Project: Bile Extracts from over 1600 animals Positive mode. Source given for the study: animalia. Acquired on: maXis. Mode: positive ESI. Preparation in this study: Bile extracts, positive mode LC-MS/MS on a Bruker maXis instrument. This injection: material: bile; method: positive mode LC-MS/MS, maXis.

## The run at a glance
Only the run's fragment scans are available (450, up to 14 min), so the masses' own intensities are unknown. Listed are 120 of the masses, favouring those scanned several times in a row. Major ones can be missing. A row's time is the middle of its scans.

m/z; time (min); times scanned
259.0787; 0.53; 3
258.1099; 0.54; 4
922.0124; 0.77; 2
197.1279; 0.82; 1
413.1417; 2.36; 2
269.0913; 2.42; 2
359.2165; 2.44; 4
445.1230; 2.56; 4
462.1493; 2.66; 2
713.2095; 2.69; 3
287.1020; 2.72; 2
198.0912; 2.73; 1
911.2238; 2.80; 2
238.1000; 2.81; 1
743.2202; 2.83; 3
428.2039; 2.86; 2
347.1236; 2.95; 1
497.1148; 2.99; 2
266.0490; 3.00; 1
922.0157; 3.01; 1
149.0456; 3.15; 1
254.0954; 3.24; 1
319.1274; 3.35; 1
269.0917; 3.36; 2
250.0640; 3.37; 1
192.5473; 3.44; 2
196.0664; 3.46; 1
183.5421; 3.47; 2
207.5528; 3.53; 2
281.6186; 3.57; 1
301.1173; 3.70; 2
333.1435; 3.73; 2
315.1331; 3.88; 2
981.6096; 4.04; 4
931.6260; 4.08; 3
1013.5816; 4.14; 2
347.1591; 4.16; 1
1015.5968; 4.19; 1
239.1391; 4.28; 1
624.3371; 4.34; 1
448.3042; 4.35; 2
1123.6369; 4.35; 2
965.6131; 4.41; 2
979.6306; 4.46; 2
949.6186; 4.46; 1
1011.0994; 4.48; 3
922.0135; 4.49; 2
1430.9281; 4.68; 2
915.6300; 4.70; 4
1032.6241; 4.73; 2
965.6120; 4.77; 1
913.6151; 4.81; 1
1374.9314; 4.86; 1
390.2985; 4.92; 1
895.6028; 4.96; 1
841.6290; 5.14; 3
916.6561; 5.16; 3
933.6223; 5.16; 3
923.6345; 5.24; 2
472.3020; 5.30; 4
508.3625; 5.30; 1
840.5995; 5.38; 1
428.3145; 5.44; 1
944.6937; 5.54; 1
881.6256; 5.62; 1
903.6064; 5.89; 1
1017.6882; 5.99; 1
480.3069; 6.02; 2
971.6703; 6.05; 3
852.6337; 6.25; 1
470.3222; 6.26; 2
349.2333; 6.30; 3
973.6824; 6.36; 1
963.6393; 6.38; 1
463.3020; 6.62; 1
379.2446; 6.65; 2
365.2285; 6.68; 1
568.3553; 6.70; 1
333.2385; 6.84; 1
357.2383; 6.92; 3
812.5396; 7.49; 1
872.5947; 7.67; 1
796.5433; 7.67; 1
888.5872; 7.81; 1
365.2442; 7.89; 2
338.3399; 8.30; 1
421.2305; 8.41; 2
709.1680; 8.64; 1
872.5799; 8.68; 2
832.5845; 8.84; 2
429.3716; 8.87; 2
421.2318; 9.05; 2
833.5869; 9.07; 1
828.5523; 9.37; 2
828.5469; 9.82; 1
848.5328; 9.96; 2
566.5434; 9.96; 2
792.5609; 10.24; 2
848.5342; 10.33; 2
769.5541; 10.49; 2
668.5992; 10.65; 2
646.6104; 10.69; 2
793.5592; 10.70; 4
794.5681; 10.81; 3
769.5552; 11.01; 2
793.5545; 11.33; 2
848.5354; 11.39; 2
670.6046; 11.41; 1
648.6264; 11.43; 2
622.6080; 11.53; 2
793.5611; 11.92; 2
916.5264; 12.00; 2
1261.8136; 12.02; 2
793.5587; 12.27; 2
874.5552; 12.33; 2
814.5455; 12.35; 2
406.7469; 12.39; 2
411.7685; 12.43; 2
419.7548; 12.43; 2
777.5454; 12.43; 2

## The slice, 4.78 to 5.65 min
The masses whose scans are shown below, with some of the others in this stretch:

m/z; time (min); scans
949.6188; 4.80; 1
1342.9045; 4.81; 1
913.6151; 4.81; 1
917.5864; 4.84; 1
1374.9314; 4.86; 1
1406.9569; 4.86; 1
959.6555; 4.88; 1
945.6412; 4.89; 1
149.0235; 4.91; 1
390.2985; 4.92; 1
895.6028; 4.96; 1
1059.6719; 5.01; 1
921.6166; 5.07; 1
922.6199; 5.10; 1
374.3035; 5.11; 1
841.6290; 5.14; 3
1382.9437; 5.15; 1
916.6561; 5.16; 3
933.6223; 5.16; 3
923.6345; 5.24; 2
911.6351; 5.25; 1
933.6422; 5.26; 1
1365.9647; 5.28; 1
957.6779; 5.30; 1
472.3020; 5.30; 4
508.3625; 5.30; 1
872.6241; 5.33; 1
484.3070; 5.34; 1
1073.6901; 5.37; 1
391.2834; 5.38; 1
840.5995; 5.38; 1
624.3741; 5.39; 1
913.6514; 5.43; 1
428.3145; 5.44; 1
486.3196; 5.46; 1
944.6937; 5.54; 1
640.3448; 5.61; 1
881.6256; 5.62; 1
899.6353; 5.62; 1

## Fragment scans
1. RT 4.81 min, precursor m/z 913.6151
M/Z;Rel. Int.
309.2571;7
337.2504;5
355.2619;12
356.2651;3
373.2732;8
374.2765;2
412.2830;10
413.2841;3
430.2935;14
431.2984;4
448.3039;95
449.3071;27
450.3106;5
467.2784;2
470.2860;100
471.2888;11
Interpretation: Tentative composition C52H85N2O11+. A better scan would help confirm this.
Peak formulas, by exact mass: 448.3039: C26H42NO5+ | 430.2935: C26H40NO4+ | 412.2830: C26H38NO3+ | 373.2732: C24H37O3+ | 309.2571: C23H33+

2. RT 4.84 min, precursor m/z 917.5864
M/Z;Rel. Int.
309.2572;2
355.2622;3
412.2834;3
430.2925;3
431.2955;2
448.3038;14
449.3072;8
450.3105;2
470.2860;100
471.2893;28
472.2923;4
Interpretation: Tentative composition C52H82N2NaO10+.

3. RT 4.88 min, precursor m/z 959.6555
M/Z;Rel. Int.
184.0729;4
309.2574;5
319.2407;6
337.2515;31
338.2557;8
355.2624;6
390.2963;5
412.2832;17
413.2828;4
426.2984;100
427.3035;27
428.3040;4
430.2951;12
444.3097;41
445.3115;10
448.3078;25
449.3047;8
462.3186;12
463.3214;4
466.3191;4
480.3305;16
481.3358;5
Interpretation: Ion formula C54H91N2O12+; adduct and structure open. Likely class: Steroids and steroid derivatives.
Ranked candidates for C27H45NO6 [2M+H]+: Cholylsarcosine, CC(CCC(=O)N(C)CC(=O)O)C1CCC2C3C(O)CC4CC(O)CCC4(C)C3CC(O)C12C, p=0.13 | COC1CC2CC(O)CCC2(C)C2CC(O)C3(C)C(C(C)CCC(=O)NCC(=O)O)CCC3C12, p=0.13 | COC1CCC2(C)C(C1)CC(O)C1C2CC(O)C2(C)C(C(C)CCC(=O)NCC(=O)O)CCC12, p=0.10 | COC(=O)CNC(=O)CCC(C)C1CCC2C3C(O)CC4CC(O)CCC4(C)C3CC(O)C12C (in silico), p=0.09 | Ala-CA, CC(NC(=O)CCC(C)C1CCC2C3C(O)CC4CC(O)CCC4(C)C3CC(O)C12C)C(=O)O, p=0.06 | something else, p=0.49
Peak formulas, by exact mass: 480.3305: C27H46NO6+ | 444.3097: C27H42NO4+ | 430.2951: C26H40NO4+ | 426.2984: C27H40NO3+ | 412.2832: C26H38NO3+ | 355.2624: C24H35O2+ | 337.2515: C24H33O+ | 319.2407: C24H31+ | 309.2574: C23H33+

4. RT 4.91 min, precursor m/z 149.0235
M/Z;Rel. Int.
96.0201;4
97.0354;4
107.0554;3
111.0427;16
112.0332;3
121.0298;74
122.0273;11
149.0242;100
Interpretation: Ion formula C8H5O3+; adduct and structure open. A better scan would help confirm this.

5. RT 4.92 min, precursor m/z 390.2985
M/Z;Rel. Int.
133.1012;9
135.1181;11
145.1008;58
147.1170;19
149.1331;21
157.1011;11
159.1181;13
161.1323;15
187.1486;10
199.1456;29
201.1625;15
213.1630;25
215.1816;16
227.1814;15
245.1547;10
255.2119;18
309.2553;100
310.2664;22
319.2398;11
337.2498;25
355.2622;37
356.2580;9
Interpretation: Ion formula C24H40NO3+; adduct and structure open. Likely class: Steroids and steroid derivatives.
Peak formulas, by exact mass: 356.2580: C23H34NO2+ | 355.2622: C24H35O2+ loss of H2O + NH3 | 337.2498: C24H33O+ loss of 2 H2O + NH3 | 319.2398: C24H31+ | 309.2553: C23H33+ | 255.2119: C19H27+ | 245.1547: C16H21O2+ | 213.1630: C16H21+ | 201.1625: C15H21+ | 187.1486: C14H19+ | 161.1323: C12H17+ | 159.1181: C12H15+ | 157.1011: C12H13+ | 149.1331: C11H17+ | 147.1170: C11H15+ | 145.1008: C11H13+ | 135.1181: C10H15+ | 133.1012: C10H13+

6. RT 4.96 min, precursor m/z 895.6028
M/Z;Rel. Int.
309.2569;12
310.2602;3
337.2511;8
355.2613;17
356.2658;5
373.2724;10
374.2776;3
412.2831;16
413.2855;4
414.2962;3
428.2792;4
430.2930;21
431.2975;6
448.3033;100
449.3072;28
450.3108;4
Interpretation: Tentative composition C52H83N2O10+. Likely class: Steroids and steroid derivatives.
Peak formulas, by exact mass: 430.2930: C26H40NO4+ | 428.2792: C26H38NO4+ | 412.2831: C26H38NO3+ | 309.2569: C23H33+

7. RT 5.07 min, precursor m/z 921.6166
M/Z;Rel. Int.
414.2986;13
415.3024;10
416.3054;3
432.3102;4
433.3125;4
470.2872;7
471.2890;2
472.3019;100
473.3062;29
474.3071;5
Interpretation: Ion formula C52H86N2NaO10+; adduct and structure open. Likely class: Steroids and steroid derivatives.

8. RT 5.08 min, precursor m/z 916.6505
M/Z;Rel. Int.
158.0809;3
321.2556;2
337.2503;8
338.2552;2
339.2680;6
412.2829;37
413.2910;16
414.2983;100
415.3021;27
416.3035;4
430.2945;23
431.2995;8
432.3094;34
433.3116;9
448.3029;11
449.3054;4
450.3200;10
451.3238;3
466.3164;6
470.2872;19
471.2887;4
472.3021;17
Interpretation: Tentative composition C52H90N3O10+. This ion alone may not settle the call.
Peak formulas, by exact mass: 339.2680: C24H35O+

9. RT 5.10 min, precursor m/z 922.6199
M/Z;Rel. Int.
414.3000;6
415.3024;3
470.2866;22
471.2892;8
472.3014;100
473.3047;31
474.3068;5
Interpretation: Ion formula C52H86N2NaO10+; adduct and structure open. What was isolated is the M+1 isotope of that ion.

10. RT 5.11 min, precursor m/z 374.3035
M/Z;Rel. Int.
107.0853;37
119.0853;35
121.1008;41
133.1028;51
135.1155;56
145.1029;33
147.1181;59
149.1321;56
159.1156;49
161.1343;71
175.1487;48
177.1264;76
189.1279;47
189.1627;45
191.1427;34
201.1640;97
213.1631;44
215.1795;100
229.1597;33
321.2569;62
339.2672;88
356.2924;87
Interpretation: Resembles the [M+H-H2O]+ spectrum of glycodeoxycholic acid (CC(CCC(=O)NCC(=O)O)C1CCC2C3CCC4CC(O)CCC4(C)C3CC(O)C12C, m/z 432.3108); the precursor differs by -C2H2O2. Ion formula C24H40NO2+. Treat the relationship as a lead only.
Peak formulas, by exact mass: 356.2924: C24H38NO+ loss of H2O | 339.2672: C24H35O+ loss of H2O + NH3 | 321.2569: C24H33+ loss of 2 H2O + NH3 | 229.1597: C16H21O+ | 215.1795: C16H23+ | 213.1631: C16H21+ | 201.1640: C15H21+ | 191.1427: C13H19O+ | 189.1627: C14H21+ | 189.1279: C13H17O+ | 177.1264: C12H17O+ | 175.1487: C13H19+ | 159.1156: C12H15+ | 149.1321: C11H17+ | 147.1181: C11H15+ | 135.1155: C10H15+ | 121.1008: C9H13+ | 107.0853: C8H11+

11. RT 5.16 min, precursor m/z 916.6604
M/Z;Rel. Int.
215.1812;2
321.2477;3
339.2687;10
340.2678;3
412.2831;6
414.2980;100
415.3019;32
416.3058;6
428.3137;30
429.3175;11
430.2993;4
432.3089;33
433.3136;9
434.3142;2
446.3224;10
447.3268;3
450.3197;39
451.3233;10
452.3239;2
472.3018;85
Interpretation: Ion formula C52H90N3O10+; adduct and structure open. This ion alone may not settle the call.
Peak formulas, by exact mass: 339.2687: C24H35O+

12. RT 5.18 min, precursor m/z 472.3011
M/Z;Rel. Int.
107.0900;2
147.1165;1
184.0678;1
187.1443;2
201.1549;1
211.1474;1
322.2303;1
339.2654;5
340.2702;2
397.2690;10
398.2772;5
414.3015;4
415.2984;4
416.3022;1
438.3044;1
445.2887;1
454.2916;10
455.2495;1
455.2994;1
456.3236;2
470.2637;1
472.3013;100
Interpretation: Tentatively glycodeoxycholic acid, CC(CCC(=O)NCC(=O)O)C1CCC2C3CCC4CC(O)CCC4(C)C3CC(O)C12C or a related isomer (C26H43NO5, [M+Na]+). Likely class: Steroids and steroid derivatives.
Ranked candidates for C26H43NO5 [M+Na]+: glycodeoxycholic acid, CC(CCC(=O)NCC(=O)O)C1CCC2C3CCC4CC(O)CCC4(C)C3CC(O)C12C, p=0.27 | something else, p=0.73
Peak formulas, by exact mass: 472.3013: C26H43NNaO5+ precursor | 454.2916: C26H41NNaO4+ loss of H2O | 445.2887: C25H42NaO5+ loss of HCN | 414.3015: C26H40NO3+ | 397.2690: C24H38NaO3+ loss of C2H5NO2 | 147.1165: C11H15+

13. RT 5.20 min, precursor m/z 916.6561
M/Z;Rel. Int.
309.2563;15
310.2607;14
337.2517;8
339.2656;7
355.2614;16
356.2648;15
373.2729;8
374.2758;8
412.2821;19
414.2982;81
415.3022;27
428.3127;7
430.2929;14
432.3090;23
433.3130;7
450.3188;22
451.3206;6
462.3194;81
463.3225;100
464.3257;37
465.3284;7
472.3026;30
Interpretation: Ion formula C52H90N3O10+; adduct and structure open. This ion alone may not settle the call.
Peak formulas, by exact mass: 373.2729: C24H37O3+ | 337.2517: C24H33O+ | 309.2563: C23H33+

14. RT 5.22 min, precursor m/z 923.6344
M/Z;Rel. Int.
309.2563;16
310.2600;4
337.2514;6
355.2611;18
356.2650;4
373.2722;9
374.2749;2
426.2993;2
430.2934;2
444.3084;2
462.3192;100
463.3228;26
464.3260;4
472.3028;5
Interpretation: Tentative composition C54H87N2O10+. This ion alone may not settle the call.
Peak formulas, by exact mass: 337.2514: C24H33O+ | 309.2563: C23H33+

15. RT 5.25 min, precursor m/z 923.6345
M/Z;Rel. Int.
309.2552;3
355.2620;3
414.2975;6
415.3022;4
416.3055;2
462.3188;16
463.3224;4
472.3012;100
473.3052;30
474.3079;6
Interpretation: Ion C54H87N2O10+, likely [2M+H]+ of C27H43NO5; structure open. This ion alone may not settle the call.
Peak formulas, by exact mass: 414.2975: C26H40NO3+

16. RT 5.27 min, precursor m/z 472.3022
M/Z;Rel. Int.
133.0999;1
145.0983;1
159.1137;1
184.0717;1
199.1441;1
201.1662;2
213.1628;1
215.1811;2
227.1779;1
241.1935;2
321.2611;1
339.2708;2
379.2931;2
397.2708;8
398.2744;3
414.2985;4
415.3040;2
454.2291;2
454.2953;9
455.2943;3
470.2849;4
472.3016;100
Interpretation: glycodeoxycholic acid, CC(CCC(=O)NCC(=O)O)C1CCC2C3CCC4CC(O)CCC4(C)C3CC(O)C12C or a close isomer (C26H43NO5, [M+Na]+). Likely class: Steroids and steroid derivatives.
Ranked candidates for C26H43NO5 [M+Na]+: glycodeoxycholic acid, CC(CCC(=O)NCC(=O)O)C1CCC2C3CCC4CC(O)CCC4(C)C3CC(O)C12C, p=0.48 | Glycoursodeoxycholic acid, CC(CCC(=O)NCC(=O)O)C1CCC2C3C(O)CC4CC(O)CCC4(C)C3CCC12C, p=0.12 | Glycohyodeoxycholic acid, CC(CCC(=O)NCC(=O)O)C1CCC2C3CC(O)C4CC(O)CCC4(C)C3CCC12C, p=0.03 | something else, p=0.37
Peak formulas, by exact mass: 472.3016: C26H43NNaO5+ precursor | 454.2953: C26H41NNaO4+ loss of H2O | 397.2708: C24H38NaO3+ loss of C2H5NO2 | 379.2931: C25H40NaO+ loss of CH3NO4 | 339.2708: C24H35O+ | 321.2611: C17H37O5+ | 215.1811: C16H23+

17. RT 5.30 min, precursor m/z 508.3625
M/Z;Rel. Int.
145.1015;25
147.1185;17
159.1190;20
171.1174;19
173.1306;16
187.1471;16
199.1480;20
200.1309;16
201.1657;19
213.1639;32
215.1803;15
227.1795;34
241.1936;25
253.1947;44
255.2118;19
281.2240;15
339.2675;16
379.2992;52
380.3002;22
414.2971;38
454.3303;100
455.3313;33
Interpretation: Ion formula C29H50NO6+; adduct and structure open. Likely class: Steroids and steroid derivatives.
Peak formulas, by exact mass: 454.3303: C29H44NO3+ loss of 3 H2O | 379.2992: C27H39O+ | 255.2118: C19H27+ | 253.1947: C19H25+ | 241.1936: C18H25+ | 227.1795: C17H23+ | 215.1803: C16H23+ | 213.1639: C16H21+ | 199.1480: C15H19+ | 187.1471: C14H19+ | 173.1306: C13H17+ | 171.1174: C13H15+ | 145.1015: C11H13+

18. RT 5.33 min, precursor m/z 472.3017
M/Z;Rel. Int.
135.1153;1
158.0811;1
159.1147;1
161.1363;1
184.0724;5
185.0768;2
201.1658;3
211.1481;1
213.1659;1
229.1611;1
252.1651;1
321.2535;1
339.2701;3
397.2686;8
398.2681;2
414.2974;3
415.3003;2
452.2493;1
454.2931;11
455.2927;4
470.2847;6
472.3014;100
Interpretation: Losses from the precursor: H2O to 454.2931, C2H5NO2 to 397.2686.

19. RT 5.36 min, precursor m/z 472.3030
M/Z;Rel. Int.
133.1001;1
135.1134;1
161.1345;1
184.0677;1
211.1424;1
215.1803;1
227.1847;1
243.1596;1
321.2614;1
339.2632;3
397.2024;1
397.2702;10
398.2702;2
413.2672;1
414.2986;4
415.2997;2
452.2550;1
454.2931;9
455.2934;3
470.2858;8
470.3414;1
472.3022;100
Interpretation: Tentatively glycodeoxycholic acid, CC(CCC(=O)NCC(=O)O)C1CCC2C3CCC4CC(O)CCC4(C)C3CC(O)C12C or a related isomer (C26H43NO5, [M+Na]+). Likely class: Steroids and steroid derivatives.
Ranked candidates for C26H43NO5 [M+Na]+: glycodeoxycholic acid, CC(CCC(=O)NCC(=O)O)C1CCC2C3CCC4CC(O)CCC4(C)C3CC(O)C12C, p=0.28 | Glycoursodeoxycholic acid, CC(CCC(=O)NCC(=O)O)C1CCC2C3C(O)CC4CC(O)CCC4(C)C3CCC12C, p=0.06 | Glycohyodeoxycholic acid, CC(CCC(=O)NCC(=O)O)C1CCC2C3CC(O)C4CC(O)CCC4(C)C3CCC12C, p=0.03 | something else, p=0.63
Peak formulas, by exact mass: 472.3022: C26H43NNaO5+ precursor | 454.2931: C26H41NNaO4+ loss of H2O | 398.2702: C25H36NO3+ | 397.2702: C24H38NaO3+ loss of C2H5NO2 | 339.2632: C22H36NaO+ | 321.2614: C17H37O5+ | 243.1596: C13H23O4+ | 215.1803: C16H23+

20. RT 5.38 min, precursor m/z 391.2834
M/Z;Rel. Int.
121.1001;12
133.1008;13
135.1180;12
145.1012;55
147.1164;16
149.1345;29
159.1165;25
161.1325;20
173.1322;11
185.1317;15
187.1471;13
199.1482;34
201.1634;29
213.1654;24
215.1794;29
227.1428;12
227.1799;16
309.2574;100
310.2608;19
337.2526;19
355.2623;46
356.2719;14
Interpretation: Neutral formula C24H38O4 ([M+H]+); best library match 12-Ketolithocholic acid, SMILES CC(CCC(=O)O)C1CCC2C3CCC4CC(O)CCC4(C)C3CC(=O)C12C. Belongs to Lipids and lipid-like molecules / Steroids and steroid derivatives.
Peak formulas, by exact mass: 355.2623: C24H35O2+ loss of 2 H2O | 337.2526: C24H33O+ loss of 3 H2O | 309.2574: C23H33+ | 227.1799: C17H23+ | 215.1794: C16H23+ | 213.1654: C16H21+ | 201.1634: C15H21+ | 199.1482: C15H19+ | 187.1471: C14H19+ | 185.1317: C14H17+ | 173.1322: C13H17+ | 161.1325: C12H17+ | 159.1165: C12H15+ | 147.1164: C11H15+ | 145.1012: C11H13+ | 135.1180: C10H15+ | 133.1008: C10H13+ | 121.1001: C9H13+

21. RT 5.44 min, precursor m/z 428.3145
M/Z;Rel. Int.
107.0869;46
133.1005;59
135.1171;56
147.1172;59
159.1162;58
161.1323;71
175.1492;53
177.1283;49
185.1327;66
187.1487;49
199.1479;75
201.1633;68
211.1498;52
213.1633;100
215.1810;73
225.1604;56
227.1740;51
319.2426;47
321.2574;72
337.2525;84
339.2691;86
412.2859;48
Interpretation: The ion is best explained as C27H42NO3+.
Peak formulas, by exact mass: 412.2859: C26H38NO3+ loss of CH4 | 339.2691: C24H35O+ loss of C3H7NO2 | 337.2525: C24H33O+ loss of C3H9NO2 | 321.2574: C24H33+ | 319.2426: C24H31+ | 215.1810: C16H23+ | 213.1633: C16H21+ | 211.1498: C16H19+ | 201.1633: C15H21+ | 199.1479: C15H19+ | 187.1487: C14H19+ | 185.1327: C14H17+ | 177.1283: C12H17O+ | 175.1492: C13H19+ | 161.1323: C12H17+ | 159.1162: C12H15+ | 147.1172: C11H15+ | 135.1171: C10H15+ | 133.1005: C10H13+ | 107.0869: C8H11+

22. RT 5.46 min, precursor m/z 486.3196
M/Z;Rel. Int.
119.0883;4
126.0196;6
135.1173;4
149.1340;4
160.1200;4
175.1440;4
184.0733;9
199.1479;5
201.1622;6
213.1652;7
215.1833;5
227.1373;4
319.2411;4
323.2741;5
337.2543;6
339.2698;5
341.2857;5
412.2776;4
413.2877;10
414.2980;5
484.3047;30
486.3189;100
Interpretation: Small ions: 135.1173 C10H15+.

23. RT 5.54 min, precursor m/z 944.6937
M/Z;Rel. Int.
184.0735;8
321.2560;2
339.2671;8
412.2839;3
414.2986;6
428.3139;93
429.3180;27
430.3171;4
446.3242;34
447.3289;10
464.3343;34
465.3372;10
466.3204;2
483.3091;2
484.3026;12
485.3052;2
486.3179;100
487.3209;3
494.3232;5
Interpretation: Ion formula C54H94N3O10+; adduct and structure open. This ion alone may not settle the call.
Peak formulas, by exact mass: 339.2671: C24H35O+

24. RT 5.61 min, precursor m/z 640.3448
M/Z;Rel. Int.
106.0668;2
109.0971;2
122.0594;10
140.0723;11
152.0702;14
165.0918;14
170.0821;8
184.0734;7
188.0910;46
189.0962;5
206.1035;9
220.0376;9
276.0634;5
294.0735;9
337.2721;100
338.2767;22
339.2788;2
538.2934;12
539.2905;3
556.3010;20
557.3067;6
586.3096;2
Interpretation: Ion C29H55NO12P+, likely [M+H]+ of C29H54NO12P; structure open. Likely class: Glycerophospholipids.
Ranked candidates for C29H54NO12P [M+H]+: CCCCCC=CCC=CCCCCCCCC(=O)OCC(O)COP(=O)(O)OCCNCC1(O)OCC(O)C(O)C1O, p=0.44 | CCCCCC=CCC=CCCCCCCCC(=O)OC(CO)COP(=O)(O)OCCNCC1(O)OCC(O)C(O)C1O, p=0.27 | Hexosyl LPE 18:2, CCCCCC=CCC=CCCCCCCCC(=O)OC(CO)COP(=O)(O)OCCNC1OC(CO)C(O)C(O)C1O, p=0.06 | something else, p=0.23
Peak formulas, by exact mass: 556.3010: C28H47NO8P+ | 337.2721: C21H37O3+ | 206.1035: C8H16NO5+ | 188.0910: C8H14NO4+ | 170.0821: C8H12NO3+ | 165.0918: C10H13O2+ | 152.0702: C8H10NO2+ | 122.0594: C7H8NO+

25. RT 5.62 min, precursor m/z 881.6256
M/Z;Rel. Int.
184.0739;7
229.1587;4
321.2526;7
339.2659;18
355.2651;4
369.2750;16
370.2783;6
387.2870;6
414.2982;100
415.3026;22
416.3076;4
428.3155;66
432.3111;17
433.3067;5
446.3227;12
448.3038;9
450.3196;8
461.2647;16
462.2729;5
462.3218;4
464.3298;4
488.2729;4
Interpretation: [M+H]+ of C52H84N2O9; best candidate, uncertain: CC(CCC(=O)NCC(=O)OC1CCC2(C)C(C1)CC(O)C1C2CCC2(C)C(C(C)CCC(=O)NCC(=O)O)CCC12)C1CCC2C3C(O)CC4CC(O)CCC4(C)C3CCC12C. Likely class: Steroids and steroid derivatives. A better scan would help confirm this.
Ranked candidates for C52H84N2O9 [M+H]+: CC(CCC(=O)NCC(=O)OC1CCC2(C)C(C1)CC(O)C1C2CCC2(C)C(C(C)CCC(=O)NCC(=O)O)CCC12)C1CCC2C3C(O)CC4CC(O)CCC4(C)C3CCC12C, p=0.56 | CC(CCC(=O)NCC(=O)O)C1CCC2C3C(O)CC4CC(OC(=O)CNC(=O)CCC(C)C5CCC6C7CCC8CC(O)CCC8(C)C7CC(O)C56C)CCC4(C)C3CCC12C, p=0.07 | something else, p=0.37
Peak formulas, by exact mass: 464.3298: C34H42N+ | 462.3218: C27H44NO5+ | 450.3196: C26H44NO5+ | 448.3038: C26H42NO5+ | 432.3111: C26H42NO4+ | 428.3155: C27H42NO3+ | 414.2982: C26H40NO3+ | 321.2526: C19H33N2O2+

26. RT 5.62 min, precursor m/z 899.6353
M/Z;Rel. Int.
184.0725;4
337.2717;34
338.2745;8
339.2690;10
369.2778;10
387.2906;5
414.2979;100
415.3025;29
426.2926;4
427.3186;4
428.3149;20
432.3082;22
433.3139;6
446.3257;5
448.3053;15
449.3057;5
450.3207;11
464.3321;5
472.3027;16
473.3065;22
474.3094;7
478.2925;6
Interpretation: Ion formula C52H87N2O10+; adduct and structure open. Likely class: Steroids and steroid derivatives.
Peak formulas, by exact mass: 478.2925: C30H40NO4+ | 450.3207: C26H44NO5+ | 448.3053: C26H42NO5+ | 446.3257: C27H44NO4+ | 432.3082: C26H42NO4+ | 428.3149: C27H42NO3+ | 414.2979: C26H40NO3+ | 387.2906: C25H39O3+ | 339.2690: C24H35O+

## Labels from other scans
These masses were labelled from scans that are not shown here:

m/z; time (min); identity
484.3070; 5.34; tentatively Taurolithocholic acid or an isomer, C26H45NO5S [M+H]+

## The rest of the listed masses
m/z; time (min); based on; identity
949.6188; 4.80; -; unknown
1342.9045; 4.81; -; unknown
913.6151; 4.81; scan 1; tentatively C52H85N2O11+
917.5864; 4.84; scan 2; tentatively C52H82N2NaO10+
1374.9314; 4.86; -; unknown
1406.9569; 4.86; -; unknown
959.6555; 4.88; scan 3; C54H91N2O12+
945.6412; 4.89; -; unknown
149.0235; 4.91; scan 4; probably C8H5O3+
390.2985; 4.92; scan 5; C24H40NO3+
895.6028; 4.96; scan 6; tentatively C52H83N2O10+
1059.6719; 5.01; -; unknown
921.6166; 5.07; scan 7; C52H86N2NaO10+
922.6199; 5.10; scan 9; perhaps an isotope peak of C52H86N2NaO10+
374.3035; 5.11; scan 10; C24H40NO2+
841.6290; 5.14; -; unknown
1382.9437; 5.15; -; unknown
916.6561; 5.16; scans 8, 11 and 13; tentatively C52H90N3O10+
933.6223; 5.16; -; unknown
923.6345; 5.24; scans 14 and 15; probably C27H43NO5 [2M+H]+
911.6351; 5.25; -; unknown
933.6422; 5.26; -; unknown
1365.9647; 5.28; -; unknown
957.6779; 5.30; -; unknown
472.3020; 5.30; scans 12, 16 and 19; glycodeoxycholic acid or an isomer, C26H43NO5 [M+Na]+
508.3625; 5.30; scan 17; C29H50NO6+
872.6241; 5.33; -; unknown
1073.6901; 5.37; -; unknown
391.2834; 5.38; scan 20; putatively 12-Ketolithocholic acid, C24H38O4 [M+H]+
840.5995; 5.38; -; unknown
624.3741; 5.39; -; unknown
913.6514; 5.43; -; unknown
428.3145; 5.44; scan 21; C27H42NO3+
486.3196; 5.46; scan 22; unknown
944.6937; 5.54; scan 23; probably C54H94N3O10+
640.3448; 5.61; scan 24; probably C29H54NO12P [M+H]+
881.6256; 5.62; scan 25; tentatively CC(CCC(=O)NCC(=O)OC1CCC2(C)C(C1)CC(O)C1C2CCC2(C)C(C(C)CCC(=O)NCC(=O)O)CCC12)C1CCC2C3C(O)CC4CC(O)CCC4(C)C3CCC12C, C52H84N2O9 [M+H]+
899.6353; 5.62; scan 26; C52H87N2O10+